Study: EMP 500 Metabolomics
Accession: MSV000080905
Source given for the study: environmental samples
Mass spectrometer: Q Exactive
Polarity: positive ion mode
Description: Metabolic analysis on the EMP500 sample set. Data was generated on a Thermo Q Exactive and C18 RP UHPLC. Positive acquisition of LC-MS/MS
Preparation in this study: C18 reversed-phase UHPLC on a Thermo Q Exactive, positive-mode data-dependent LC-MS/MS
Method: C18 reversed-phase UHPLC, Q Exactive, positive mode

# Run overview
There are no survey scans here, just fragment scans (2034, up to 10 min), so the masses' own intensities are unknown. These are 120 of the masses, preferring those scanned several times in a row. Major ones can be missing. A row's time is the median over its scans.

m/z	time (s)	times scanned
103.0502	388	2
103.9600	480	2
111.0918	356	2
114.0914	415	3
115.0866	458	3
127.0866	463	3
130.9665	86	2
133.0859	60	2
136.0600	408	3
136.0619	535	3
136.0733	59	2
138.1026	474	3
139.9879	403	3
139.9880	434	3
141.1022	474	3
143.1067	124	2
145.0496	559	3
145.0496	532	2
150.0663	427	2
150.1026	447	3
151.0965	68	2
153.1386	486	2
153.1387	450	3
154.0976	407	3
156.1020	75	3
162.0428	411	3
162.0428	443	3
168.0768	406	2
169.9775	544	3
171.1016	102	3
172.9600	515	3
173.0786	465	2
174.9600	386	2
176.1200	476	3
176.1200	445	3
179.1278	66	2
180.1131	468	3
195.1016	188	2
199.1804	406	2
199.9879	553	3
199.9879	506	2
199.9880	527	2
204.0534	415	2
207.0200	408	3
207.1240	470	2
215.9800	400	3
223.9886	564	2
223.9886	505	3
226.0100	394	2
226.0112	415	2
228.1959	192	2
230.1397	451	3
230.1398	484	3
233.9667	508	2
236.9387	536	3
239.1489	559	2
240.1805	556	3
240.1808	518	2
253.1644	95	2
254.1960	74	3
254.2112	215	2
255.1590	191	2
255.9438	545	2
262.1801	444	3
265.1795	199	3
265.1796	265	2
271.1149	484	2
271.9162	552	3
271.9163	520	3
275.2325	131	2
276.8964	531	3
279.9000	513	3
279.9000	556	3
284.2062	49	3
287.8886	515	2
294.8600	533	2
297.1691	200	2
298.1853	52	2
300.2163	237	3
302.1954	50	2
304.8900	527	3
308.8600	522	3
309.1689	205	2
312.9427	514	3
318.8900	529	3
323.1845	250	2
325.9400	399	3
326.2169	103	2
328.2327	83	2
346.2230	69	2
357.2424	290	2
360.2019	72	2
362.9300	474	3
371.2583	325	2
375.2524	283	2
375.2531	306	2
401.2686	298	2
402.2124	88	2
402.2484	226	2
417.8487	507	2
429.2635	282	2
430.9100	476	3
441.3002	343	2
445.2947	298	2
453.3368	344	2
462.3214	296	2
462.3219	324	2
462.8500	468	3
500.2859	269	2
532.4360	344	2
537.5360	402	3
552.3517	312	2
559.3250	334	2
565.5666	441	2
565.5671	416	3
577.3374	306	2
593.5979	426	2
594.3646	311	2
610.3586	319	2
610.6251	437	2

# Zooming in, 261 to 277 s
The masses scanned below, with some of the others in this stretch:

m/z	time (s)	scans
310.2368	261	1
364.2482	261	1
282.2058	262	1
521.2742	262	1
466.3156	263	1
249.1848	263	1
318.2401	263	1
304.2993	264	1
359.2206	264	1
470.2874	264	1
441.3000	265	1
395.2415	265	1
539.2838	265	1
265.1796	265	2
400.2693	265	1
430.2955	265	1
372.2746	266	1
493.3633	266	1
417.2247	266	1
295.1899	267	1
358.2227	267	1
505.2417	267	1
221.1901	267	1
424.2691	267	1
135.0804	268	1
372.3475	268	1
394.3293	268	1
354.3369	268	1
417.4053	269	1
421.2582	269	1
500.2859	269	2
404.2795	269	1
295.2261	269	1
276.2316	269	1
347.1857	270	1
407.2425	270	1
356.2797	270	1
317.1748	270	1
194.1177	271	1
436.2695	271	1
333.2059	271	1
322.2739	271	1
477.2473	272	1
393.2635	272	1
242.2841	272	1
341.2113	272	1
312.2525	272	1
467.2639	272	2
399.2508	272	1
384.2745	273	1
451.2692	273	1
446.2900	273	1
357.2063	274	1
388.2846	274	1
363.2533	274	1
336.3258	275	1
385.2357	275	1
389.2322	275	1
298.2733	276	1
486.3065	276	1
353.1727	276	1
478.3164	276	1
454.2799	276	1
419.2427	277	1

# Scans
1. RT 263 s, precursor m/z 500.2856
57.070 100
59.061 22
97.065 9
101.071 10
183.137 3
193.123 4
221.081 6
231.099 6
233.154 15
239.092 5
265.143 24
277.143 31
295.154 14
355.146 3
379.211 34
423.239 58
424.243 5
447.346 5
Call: By mass alone: 101.071 C4H9N2O+, 59.061 C2H7N2+, 57.070 C4H9+.

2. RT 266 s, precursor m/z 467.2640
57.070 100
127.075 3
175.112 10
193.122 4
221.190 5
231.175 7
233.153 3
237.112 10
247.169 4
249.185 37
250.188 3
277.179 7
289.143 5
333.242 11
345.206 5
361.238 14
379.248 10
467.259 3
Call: Tentative composition C25H39O8+. A better scan would help confirm this.
Annotated peaks: 57.070 C4H9+ | 175.112 C12H15O+ | 221.190 C15H25O+ | 231.175 C16H23O+ | 237.112 C13H17O4+ | 247.169 C16H23O2+ | 249.185 C16H25O2+ | 277.179 C17H25O3+ | 289.143 C17H21O4+ | 333.242 C21H33O3+ | 345.206 C21H29O4+ | 361.238 C22H33O4+ | 379.248 C22H35O5+ loss of C3H4O3 | 467.259 C25H39O8+ (precursor)

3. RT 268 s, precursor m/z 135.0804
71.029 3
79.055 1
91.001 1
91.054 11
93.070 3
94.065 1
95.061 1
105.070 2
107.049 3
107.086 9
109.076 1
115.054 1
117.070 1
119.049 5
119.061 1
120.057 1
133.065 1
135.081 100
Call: The ion is C9H11O+.
Annotated peaks: 79.055 C6H7+ loss of C3H4O | 91.054 C7H7+ loss of C2H4O | 93.070 C7H9+ loss of C2H2O | 105.070 C8H9+ loss of CH2O | 107.049 C7H7O+ loss of C2H4 | 107.086 C8H11+ loss of CO | 117.070 C9H9+ loss of H2O | 119.049 C8H7O+ loss of CH4 | 135.081 C9H11O+ (precursor)

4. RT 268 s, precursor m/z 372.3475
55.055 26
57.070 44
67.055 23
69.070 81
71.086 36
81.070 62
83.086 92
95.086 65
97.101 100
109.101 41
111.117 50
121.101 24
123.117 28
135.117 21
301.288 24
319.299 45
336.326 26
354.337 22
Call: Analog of FA 22:1 amide; mass difference +34.0055, +H2O2. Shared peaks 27, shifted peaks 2. Formula C22H45NO3, [M+H]+. Treat the relationship as a lead only.
Annotated peaks: 55.055 C4H7+ | 57.070 C4H9+ | 67.055 C5H7+ | 69.070 C5H9+ | 71.086 C5H11+ | 81.070 C6H9+ | 83.086 C6H11+ | 95.086 C7H11+ | 97.101 C7H13+ | 109.101 C8H13+ | 111.117 C8H15+ | 121.101 C9H13+ | 123.117 C9H15+ | 135.117 C10H15+

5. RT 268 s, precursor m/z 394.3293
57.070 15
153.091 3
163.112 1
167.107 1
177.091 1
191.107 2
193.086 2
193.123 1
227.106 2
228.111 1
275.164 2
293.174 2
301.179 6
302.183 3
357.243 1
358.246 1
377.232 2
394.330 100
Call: Appears at about the same time as scan 4, and together they fit one molecule, C22H45NO3, as [M+H]+ there and [M+Na]+ here. The ion is then C22H45NNaO3+.

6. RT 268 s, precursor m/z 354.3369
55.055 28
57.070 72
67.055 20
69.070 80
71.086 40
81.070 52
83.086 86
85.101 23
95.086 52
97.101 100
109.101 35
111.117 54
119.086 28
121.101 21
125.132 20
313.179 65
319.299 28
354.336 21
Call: Appears at about the same time as scan 4, and the two masses fit one molecule, C22H45NO3, as [M+H]+ there and [M+H-H2O]+ here. So this ion is probably C22H44NO2+.
Annotated peaks: 55.055 C4H7+ | 57.070 C4H9+ | 67.055 C5H7+ | 69.070 C5H9+ | 71.086 C5H11+ | 81.070 C6H9+ | 83.086 C6H11+ | 85.101 C6H13+ | 95.086 C7H11+ | 97.101 C7H13+ | 109.101 C8H13+ | 111.117 C8H15+ | 121.101 C9H13+ | 125.132 C9H17+ | 319.299 C22H39O+ loss of H2O + NH3 | 354.336 C22H44NO2+ (precursor)

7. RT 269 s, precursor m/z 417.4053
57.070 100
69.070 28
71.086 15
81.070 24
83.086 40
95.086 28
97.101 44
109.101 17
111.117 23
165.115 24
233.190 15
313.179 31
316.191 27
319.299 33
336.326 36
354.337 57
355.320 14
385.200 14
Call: By mass alone: 111.117 C8H15+, 109.101 C8H13+, 97.101 C7H13+, 95.086 C7H11+, 83.086 C6H11+, 81.070 C6H9+, 71.086 C5H11+, 69.070 C5H9+, 57.070 C4H9+.

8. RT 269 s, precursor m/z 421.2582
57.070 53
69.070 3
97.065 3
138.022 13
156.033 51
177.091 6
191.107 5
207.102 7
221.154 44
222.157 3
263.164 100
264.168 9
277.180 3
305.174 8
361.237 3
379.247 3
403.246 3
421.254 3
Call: Ion C24H37O6+, likely [M+H]+ of C24H36O6; structure open.
Annotated peaks: 57.070 C4H9+ | 177.091 C11H13O2+ | 191.107 C12H15O2+ | 207.102 C12H15O3+ | 221.154 C14H21O2+ | 263.164 C16H23O3+ | 305.174 C18H25O4+ | 421.254 C24H37O6+ (precursor)

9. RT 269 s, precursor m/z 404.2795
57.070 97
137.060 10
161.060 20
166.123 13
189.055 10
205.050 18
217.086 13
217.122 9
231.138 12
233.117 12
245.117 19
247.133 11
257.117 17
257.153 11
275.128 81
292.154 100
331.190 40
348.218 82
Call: Tentative composition C24H38NO4+.
Annotated peaks: 57.070 C4H9+ | 137.060 C8H9O2+ | 161.060 C10H9O2+ | 166.123 C10H16NO+ | 189.055 C11H9O3+ | 205.050 C11H9O4+ | 217.086 C13H13O3+ | 217.122 C14H17O2+ | 231.138 C15H19O2+ | 233.117 C14H17O3+ | 245.117 C15H17O3+ | 247.133 C15H19O3+ | 257.153 C17H21O2+ | 275.128 C16H19O4+ | 292.154 C16H22NO4+ | 331.190 C20H27O4+ loss of C4H11N | 348.218 C20H30NO4+ loss of C4H8

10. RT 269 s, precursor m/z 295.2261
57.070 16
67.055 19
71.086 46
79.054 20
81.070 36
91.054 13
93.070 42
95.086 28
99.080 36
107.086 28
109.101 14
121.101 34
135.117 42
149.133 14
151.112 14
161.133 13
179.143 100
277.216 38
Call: FA 18:3;O, C18H30O3, [M+H]+ (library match).
Annotated peaks: 67.055 C5H7+ | 71.086 C5H11+ | 79.054 C6H7+ | 81.070 C6H9+ | 91.054 C7H7+ | 93.070 C7H9+ | 95.086 C7H11+ | 99.080 C6H11O+ | 107.086 C8H11+ | 109.101 C8H13+ | 121.101 C9H13+ | 135.117 C10H15+ | 149.133 C11H17+ | 151.112 C10H15O+ | 161.133 C12H17+ | 179.143 C12H19O+ | 277.216 C18H29O2+ loss of H2O

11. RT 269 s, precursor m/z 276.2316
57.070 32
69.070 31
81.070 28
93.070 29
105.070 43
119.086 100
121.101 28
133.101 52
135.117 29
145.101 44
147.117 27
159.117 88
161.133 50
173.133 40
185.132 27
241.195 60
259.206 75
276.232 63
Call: Tentative composition C18H30NO+.
Annotated peaks: 57.070 C4H9+ | 69.070 C5H9+ | 81.070 C6H9+ | 93.070 C7H9+ | 105.070 C8H9+ | 119.086 C9H11+ | 121.101 C9H13+ | 133.101 C10H13+ | 135.117 C10H15+ | 145.101 C11H13+ | 147.117 C11H15+ | 159.117 C12H15+ | 161.133 C12H17+ | 173.133 C13H17+ | 241.195 C18H25+ loss of H2O + NH3 | 259.206 C18H27O+ loss of NH3 | 276.232 C18H30NO+ (precursor)

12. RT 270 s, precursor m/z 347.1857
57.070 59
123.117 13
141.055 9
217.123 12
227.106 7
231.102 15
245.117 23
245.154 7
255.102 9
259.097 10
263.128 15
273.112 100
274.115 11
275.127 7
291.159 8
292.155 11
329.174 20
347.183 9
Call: The ion is C20H27O5+.
Annotated peaks: 57.070 C4H9+ | 123.117 C9H15+ | 141.055 C7H9O3+ | 217.123 C14H17O2+ | 227.106 C15H15O2+ | 231.102 C14H15O3+ | 245.117 C15H17O3+ | 245.154 C16H21O2+ | 259.097 C15H15O4+ loss of C5H12O | 263.128 C15H19O4+ loss of C5H8O | 273.112 C16H17O4+ loss of C4H10O | 275.127 C16H19O4+ loss of C4H8O | 291.159 C17H23O4+ loss of C3H4O | 329.174 C20H25O4+ loss of H2O | 347.183 C20H27O5+ (precursor)

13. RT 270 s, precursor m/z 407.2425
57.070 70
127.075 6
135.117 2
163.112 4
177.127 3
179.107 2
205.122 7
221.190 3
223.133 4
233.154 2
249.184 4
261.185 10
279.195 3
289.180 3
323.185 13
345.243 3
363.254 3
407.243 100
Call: Ion C23H35O6+, likely [M+H]+ of C23H34O6; structure open.
Annotated peaks: 57.070 C4H9+ | 127.075 C7H11O2+ | 163.112 C11H15O+ | 177.127 C12H17O+ | 205.122 C13H17O2+ | 221.190 C15H25O+ | 223.133 C13H19O3+ | 249.184 C16H25O2+ | 261.185 C17H25O2+ | 279.195 C17H27O3+ | 289.180 C18H25O3+ | 323.185 C18H27O5+ loss of C5H8O | 345.243 C22H33O3+ loss of CH2O3 | 407.243 C23H35O6+ (precursor)

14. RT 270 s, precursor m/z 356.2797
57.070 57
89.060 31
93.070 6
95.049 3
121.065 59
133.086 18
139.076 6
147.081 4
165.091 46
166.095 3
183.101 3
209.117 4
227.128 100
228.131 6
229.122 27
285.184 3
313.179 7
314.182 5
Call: Likely CC(C)(C)CC(C)(C)c1ccc(OCCOCCOCCO)cc1 (C20H34O4, [M+NH4]+).
Annotated peaks: 57.070 C4H9+ (*C(C)(C)C) | 93.070 C7H9+ | 121.065 C8H9O+ | 139.076 C8H11O2+ | 147.081 C10H11O+ | 165.091 C10H13O2+ | 227.128 C12H19O4+ (*c1ccc(OCCOCCOCCO)cc1)
Ranked candidates for C20H34O4 [M+NH4]+: 0.72 CC(C)(C)CC(C)(C)c1ccc(OCCOCCOCCO)cc1 | 0.28 none of these

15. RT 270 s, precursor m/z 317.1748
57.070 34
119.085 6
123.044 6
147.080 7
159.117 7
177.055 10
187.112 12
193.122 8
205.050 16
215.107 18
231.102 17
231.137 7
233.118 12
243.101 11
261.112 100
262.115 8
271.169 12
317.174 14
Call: The ion is C19H25O4+.
Annotated peaks: 57.070 C4H9+ | 119.085 C9H11+ | 123.044 C7H7O2+ | 147.080 C10H11O+ | 159.117 C12H15+ | 177.055 C10H9O3+ | 187.112 C13H15O+ | 193.122 C12H17O2+ | 205.050 C11H9O4+ | 215.107 C14H15O2+ | 231.102 C14H15O3+ loss of C5H10O | 231.137 C15H19O2+ loss of C4H6O2 | 233.118 C14H17O3+ loss of C5H8O | 243.101 C15H15O3+ loss of C4H10O | 261.112 C15H17O4+ loss of C4H8 | 271.169 C18H23O2+ loss of CH2O2 | 317.174 C19H25O4+ (precursor)

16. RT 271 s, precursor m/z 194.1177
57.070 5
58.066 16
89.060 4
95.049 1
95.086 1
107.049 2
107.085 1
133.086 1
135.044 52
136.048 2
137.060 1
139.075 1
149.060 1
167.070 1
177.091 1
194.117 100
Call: Ion C11H16NO2+, likely [M]+ of C11H16NO2; structure open.
Annotated peaks: 57.070 C4H9+ | 58.066 C3H8N+ | 107.049 C7H7O+ loss of C4H9NO | 135.044 C8H7O2+ loss of C3H9N | 194.117 C11H16NO2+ (precursor)
Ranked candidates for C11H16NO2 [M]+: 0.57 (4-carboxyphenyl)methyl-trimethylazanium, C[N+](C)(C)Cc1ccc(C(=O)O)cc1 | 0.06 (3-carboxyphenyl)methyl-trimethylazanium, C[N+](C)(C)Cc1cccc(C(=O)O)c1 | 0.37 none of these

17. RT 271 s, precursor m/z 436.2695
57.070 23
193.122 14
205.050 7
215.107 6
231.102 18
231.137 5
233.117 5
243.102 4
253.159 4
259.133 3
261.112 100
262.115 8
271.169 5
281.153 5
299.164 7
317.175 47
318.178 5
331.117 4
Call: Tentative composition C24H38NO6+.
Annotated peaks: 57.070 C4H9+ | 193.122 C12H17O2+ | 205.050 C11H9O4+ | 215.107 C14H15O2+ | 231.102 C14H15O3+ | 231.137 C15H19O2+ | 233.117 C14H17O3+ | 261.112 C15H17O4+ | 271.169 C18H23O2+ | 317.175 C19H25O4+

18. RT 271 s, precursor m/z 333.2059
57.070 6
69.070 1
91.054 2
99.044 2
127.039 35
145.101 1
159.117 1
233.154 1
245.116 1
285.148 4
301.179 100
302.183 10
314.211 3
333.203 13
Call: Ion C20H29O4+, likely [M+H]+ of C20H28O4; structure open. A better scan would help confirm this.
Annotated peaks: 57.070 C4H9+ | 127.039 C6H7O3+ | 301.179 C19H25O3+ loss of CH4O | 333.203 C20H29O4+ (precursor)

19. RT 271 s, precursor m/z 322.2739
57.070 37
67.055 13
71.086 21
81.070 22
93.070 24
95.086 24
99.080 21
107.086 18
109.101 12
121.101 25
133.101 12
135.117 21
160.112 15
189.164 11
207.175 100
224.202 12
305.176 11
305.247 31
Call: The ion is C20H36NO2+.
Annotated peaks: 57.070 C4H9+ | 67.055 C5H7+ | 71.086 C5H11+ | 81.070 C6H9+ | 93.070 C7H9+ | 95.086 C7H11+ | 99.080 C6H11O+ | 107.086 C8H11+ | 109.101 C8H13+ | 121.101 C9H13+ | 133.101 C10H13+ | 135.117 C10H15+ | 160.112 C11H14N+ | 189.164 C14H21+ | 207.175 C14H23O+ | 224.202 C14H26NO+ loss of C6H10O | 305.247 C20H33O2+ loss of NH3

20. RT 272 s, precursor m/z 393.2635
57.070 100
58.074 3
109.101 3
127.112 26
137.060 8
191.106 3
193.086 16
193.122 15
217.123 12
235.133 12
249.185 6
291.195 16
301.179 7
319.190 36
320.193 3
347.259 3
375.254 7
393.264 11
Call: The ion is C23H37O5+.
Annotated peaks: 57.070 C4H9+ | 127.112 C8H15O+ | 137.060 C8H9O2+ | 193.086 C11H13O3+ | 193.122 C12H17O2+ | 217.123 C14H17O2+ | 235.133 C14H19O3+ | 249.185 C16H25O2+ | 291.195 C18H27O3+ | 319.190 C19H27O4+ loss of C4H10O | 375.254 C23H35O4+ loss of H2O | 393.264 C23H37O5+ (precursor)

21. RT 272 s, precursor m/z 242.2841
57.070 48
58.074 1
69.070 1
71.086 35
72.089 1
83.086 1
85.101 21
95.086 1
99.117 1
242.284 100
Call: The ion is C16H36N+.
Annotated peaks: 57.070 C4H9+ | 71.086 C5H11+ | 85.101 C6H13+ | 242.284 C16H36N+ (precursor)

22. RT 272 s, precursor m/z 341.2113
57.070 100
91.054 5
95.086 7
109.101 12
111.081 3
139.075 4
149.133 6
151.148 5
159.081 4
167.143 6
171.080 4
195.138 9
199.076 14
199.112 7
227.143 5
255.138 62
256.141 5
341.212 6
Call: The ion is C22H29O3+.
Annotated peaks: 57.070 C4H9+ | 91.054 C7H7+ | 95.086 C7H11+ | 109.101 C8H13+ | 139.075 C8H11O2+ | 149.133 C11H17+ | 151.148 C11H19+ | 159.081 C11H11O+ | 167.143 C11H19O+ | 171.080 C12H11O+ | 195.138 C12H19O2+ | 199.076 C13H11O2+ | 199.112 C14H15O+ | 227.143 C16H19O+ | 255.138 C17H19O2+ loss of C5H10O | 341.212 C22H29O3+ (precursor)

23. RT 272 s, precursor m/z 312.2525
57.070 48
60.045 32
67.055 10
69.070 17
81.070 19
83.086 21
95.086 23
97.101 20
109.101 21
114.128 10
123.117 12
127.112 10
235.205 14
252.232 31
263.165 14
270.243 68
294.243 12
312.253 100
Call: Elutes with scan 10, and together they fit one molecule, C18H30O3, as [M+H]+ there and [M+NH4]+ here. So this ion is probably C18H34NO3+.
Annotated peaks: 57.070 C4H9+ | 60.045 C2H6NO+ | 67.055 C5H7+ | 69.070 C5H9+ | 81.070 C6H9+ | 83.086 C6H11+ | 95.086 C7H11+ | 97.101 C7H13+ | 109.101 C8H13+ | 114.128 C7H16N+ | 123.117 C9H15+ | 127.112 C8H15O+ | 235.205 C16H27O+ loss of C2H7NO2 | 252.232 C16H30NO+ loss of C2H4O2 | 270.243 C16H32NO2+ loss of C2H2O | 294.243 C18H32NO2+ loss of H2O | 312.253 C18H34NO3+ (precursor)

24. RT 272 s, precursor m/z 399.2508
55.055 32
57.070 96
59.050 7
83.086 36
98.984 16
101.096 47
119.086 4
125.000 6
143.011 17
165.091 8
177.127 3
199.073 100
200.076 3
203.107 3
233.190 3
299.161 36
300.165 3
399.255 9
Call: Best structure, with high confidence: Tri(butoxyethyl)phosphate, CCCCOCCOP(=O)(OCCOCCCC)OCCOCCCC (C18H39O7P, [M+H]+). Likely class: Organic phosphoric acids and derivatives.
Annotated peaks: 55.055 C4H7+ | 57.070 C4H9+ (*CCCC) | 59.050 C3H7O+ | 83.086 C6H11+ | 98.984 H4O4P+ | 101.096 C6H13O+ (*CCOCCCC) | 119.086 C9H11+ | 125.000 C2H6O4P+ | 143.011 C2H8O5P+ | 165.091 C10H13O2+ | 199.073 C6H16O5P+ | 299.161 C12H28O6P+ (*OP(=O)(OCCOCCCC)OCCOCCCC) | 399.255 C18H40O7P+ (precursor)
Ranked candidates for C18H39O7P [M+H]+: 0.97 Tri(butoxyethyl)phosphate, CCCCOCCOP(=O)(OCCOCCCC)OCCOCCCC | 0.03 none of these

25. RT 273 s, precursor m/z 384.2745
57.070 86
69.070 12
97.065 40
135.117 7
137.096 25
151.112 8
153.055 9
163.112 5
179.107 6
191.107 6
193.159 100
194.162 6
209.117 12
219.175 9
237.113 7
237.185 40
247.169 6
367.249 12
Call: The ion is C21H38NO5+.
Annotated peaks: 57.070 C4H9+ | 69.070 C5H9+ | 97.065 C6H9O+ | 135.117 C10H15+ | 137.096 C9H13O+ | 151.112 C10H15O+ | 153.055 C8H9O3+ | 163.112 C11H15O+ | 179.107 C11H15O2+ | 191.107 C12H15O2+ | 193.159 C13H21O+ | 209.117 C12H17O3+ | 219.175 C15H23O+ | 237.185 C15H25O2+ | 367.249 C21H35O5+ loss of NH3

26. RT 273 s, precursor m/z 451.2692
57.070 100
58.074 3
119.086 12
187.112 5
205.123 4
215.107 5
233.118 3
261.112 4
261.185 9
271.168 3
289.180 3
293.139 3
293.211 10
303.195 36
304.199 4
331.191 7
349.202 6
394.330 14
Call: Tentative composition C25H39O7+.
Annotated peaks: 57.070 C4H9+ | 119.086 C9H11+ | 187.112 C13H15O+ | 215.107 C14H15O2+ | 261.112 C15H17O4+ | 261.185 C17H25O2+ | 293.211 C18H29O3+ | 303.195 C19H27O3+ | 331.191 C20H27O4+ | 349.202 C20H29O5+

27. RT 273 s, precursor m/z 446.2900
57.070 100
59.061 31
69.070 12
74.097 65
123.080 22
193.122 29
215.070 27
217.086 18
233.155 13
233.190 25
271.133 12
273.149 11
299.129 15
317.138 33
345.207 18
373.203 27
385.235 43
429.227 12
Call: Tentative composition C26H40NO5+.
Annotated peaks: 57.070 C4H9+ | 69.070 C5H9+ | 123.080 C8H11O+ | 193.122 C12H17O2+ | 215.070 C13H11O3+ | 217.086 C13H13O3+ | 233.155 C15H21O2+ | 233.190 C16H25O+ | 271.133 C17H19O3+ | 273.149 C17H21O3+ | 317.138 C18H21O5+ | 345.207 C21H29O4+ | 373.203 C22H29O5+ loss of C4H11N | 385.235 C24H33O4+ loss of C2H7NO

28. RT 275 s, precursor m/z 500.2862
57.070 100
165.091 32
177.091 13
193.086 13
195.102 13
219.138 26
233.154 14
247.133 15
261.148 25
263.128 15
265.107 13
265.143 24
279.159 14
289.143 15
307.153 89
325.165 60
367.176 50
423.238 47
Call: Tentative composition C25H42NO9+.
Annotated peaks: 57.070 C4H9+ | 165.091 C10H13O2+ | 177.091 C11H13O2+ | 193.086 C11H13O3+ | 195.102 C11H15O3+ | 219.138 C14H19O2+ | 233.154 C15H21O2+ | 247.133 C15H19O3+ | 261.148 C16H21O3+ | 263.128 C15H19O4+ | 265.107 C14H17O5+ | 265.143 C15H21O4+ | 279.159 C16H23O4+ | 307.153 C17H23O5+ | 325.165 C17H25O6+ | 367.176 C19H27O7+ | 423.238 C23H35O7+ loss of C2H7NO2

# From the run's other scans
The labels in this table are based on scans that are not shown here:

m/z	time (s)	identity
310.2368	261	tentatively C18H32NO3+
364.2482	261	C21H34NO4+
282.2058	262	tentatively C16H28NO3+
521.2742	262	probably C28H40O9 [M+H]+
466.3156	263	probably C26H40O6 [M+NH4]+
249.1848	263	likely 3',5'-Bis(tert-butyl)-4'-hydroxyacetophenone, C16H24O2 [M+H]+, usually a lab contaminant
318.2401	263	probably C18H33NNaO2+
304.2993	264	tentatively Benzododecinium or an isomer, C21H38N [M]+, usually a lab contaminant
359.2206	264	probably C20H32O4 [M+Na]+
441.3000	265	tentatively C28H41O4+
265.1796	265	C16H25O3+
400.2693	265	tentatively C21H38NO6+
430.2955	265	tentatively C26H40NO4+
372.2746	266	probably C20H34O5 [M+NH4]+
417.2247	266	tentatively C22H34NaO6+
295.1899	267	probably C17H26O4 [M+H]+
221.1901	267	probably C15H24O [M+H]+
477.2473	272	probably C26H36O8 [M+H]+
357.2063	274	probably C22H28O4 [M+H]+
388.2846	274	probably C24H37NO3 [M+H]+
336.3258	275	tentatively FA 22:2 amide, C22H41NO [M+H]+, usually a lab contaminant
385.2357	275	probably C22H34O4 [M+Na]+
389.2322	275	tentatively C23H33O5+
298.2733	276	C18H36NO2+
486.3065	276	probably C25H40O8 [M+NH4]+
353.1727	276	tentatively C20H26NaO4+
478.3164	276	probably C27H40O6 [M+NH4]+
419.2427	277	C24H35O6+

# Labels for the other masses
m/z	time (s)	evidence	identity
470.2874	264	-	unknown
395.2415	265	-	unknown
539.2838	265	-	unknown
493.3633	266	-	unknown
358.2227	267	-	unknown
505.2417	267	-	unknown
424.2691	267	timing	probably [M+NH4]+ of the molecule that gives 407.2425 (C23H34O6)
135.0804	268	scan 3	C9H11O+
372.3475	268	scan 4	probably C22H45NO3 [M+H]+
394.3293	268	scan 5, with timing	probably [M+Na]+ of the molecule that gives 372.3475 (C22H45NO3)
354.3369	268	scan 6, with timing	probably [M+H-H2O]+ of the molecule that gives 372.3475 (C22H45NO3)
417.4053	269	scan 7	unknown
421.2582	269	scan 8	probably C24H36O6 [M+H]+
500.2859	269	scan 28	tentatively C25H42NO9+
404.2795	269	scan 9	tentatively C24H38NO4+
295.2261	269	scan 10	putatively FA 18:3;O, C18H30O3 [M+H]+
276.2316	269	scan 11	tentatively C18H30NO+
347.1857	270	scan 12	C20H27O5+
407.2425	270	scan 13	probably C23H34O6 [M+H]+
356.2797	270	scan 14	likely CC(C)(C)CC(C)(C)c1ccc(OCCOCCOCCO)cc1, C20H34O4 [M+NH4]+, usually a lab contaminant
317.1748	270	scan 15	C19H25O4+
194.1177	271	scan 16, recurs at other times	probably C11H16NO2 [M]+ (perhaps background, or a peak's tail)
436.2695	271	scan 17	tentatively C24H38NO6+
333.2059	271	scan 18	probably C20H28O4 [M+H]+
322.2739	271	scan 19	C20H36NO2+
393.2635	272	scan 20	C23H37O5+
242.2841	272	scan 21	C16H36N+
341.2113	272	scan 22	C22H29O3+
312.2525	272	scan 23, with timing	probably [M+NH4]+ of the molecule that gives 295.2261 (putatively FA 18:3;O)
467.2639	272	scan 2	tentatively C25H39O8+
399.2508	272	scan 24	Tri(butoxyethyl)phosphate, C18H39O7P [M+H]+, usually a lab contaminant
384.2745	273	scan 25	C21H38NO5+
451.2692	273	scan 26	tentatively C25H39O7+
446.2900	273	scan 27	tentatively C26H40NO5+
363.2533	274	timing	probably [M+H]+ of the molecule that gives 385.2357 (C22H34O4)
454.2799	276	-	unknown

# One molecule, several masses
- At 268 s, 3 masses probably come from one molecule, C22H45NO3: 372.3475 [M+H]+, 394.3293 [M+Na]+ and 354.3369 [M+H-H2O]+.
- At 269 s, 2 masses probably come from one molecule, putatively FA 18:3;O (C18H30O3): 295.2261 [M+H]+ and 312.2525 [M+NH4]+.
- At 270 s, 2 masses probably come from one molecule, C23H34O6: 407.2425 [M+H]+ and 424.2691 [M+NH4]+.
- At 275 s, 2 masses probably come from one molecule, C22H34O4: 385.2357 [M+Na]+ and 363.2533 [M+H]+.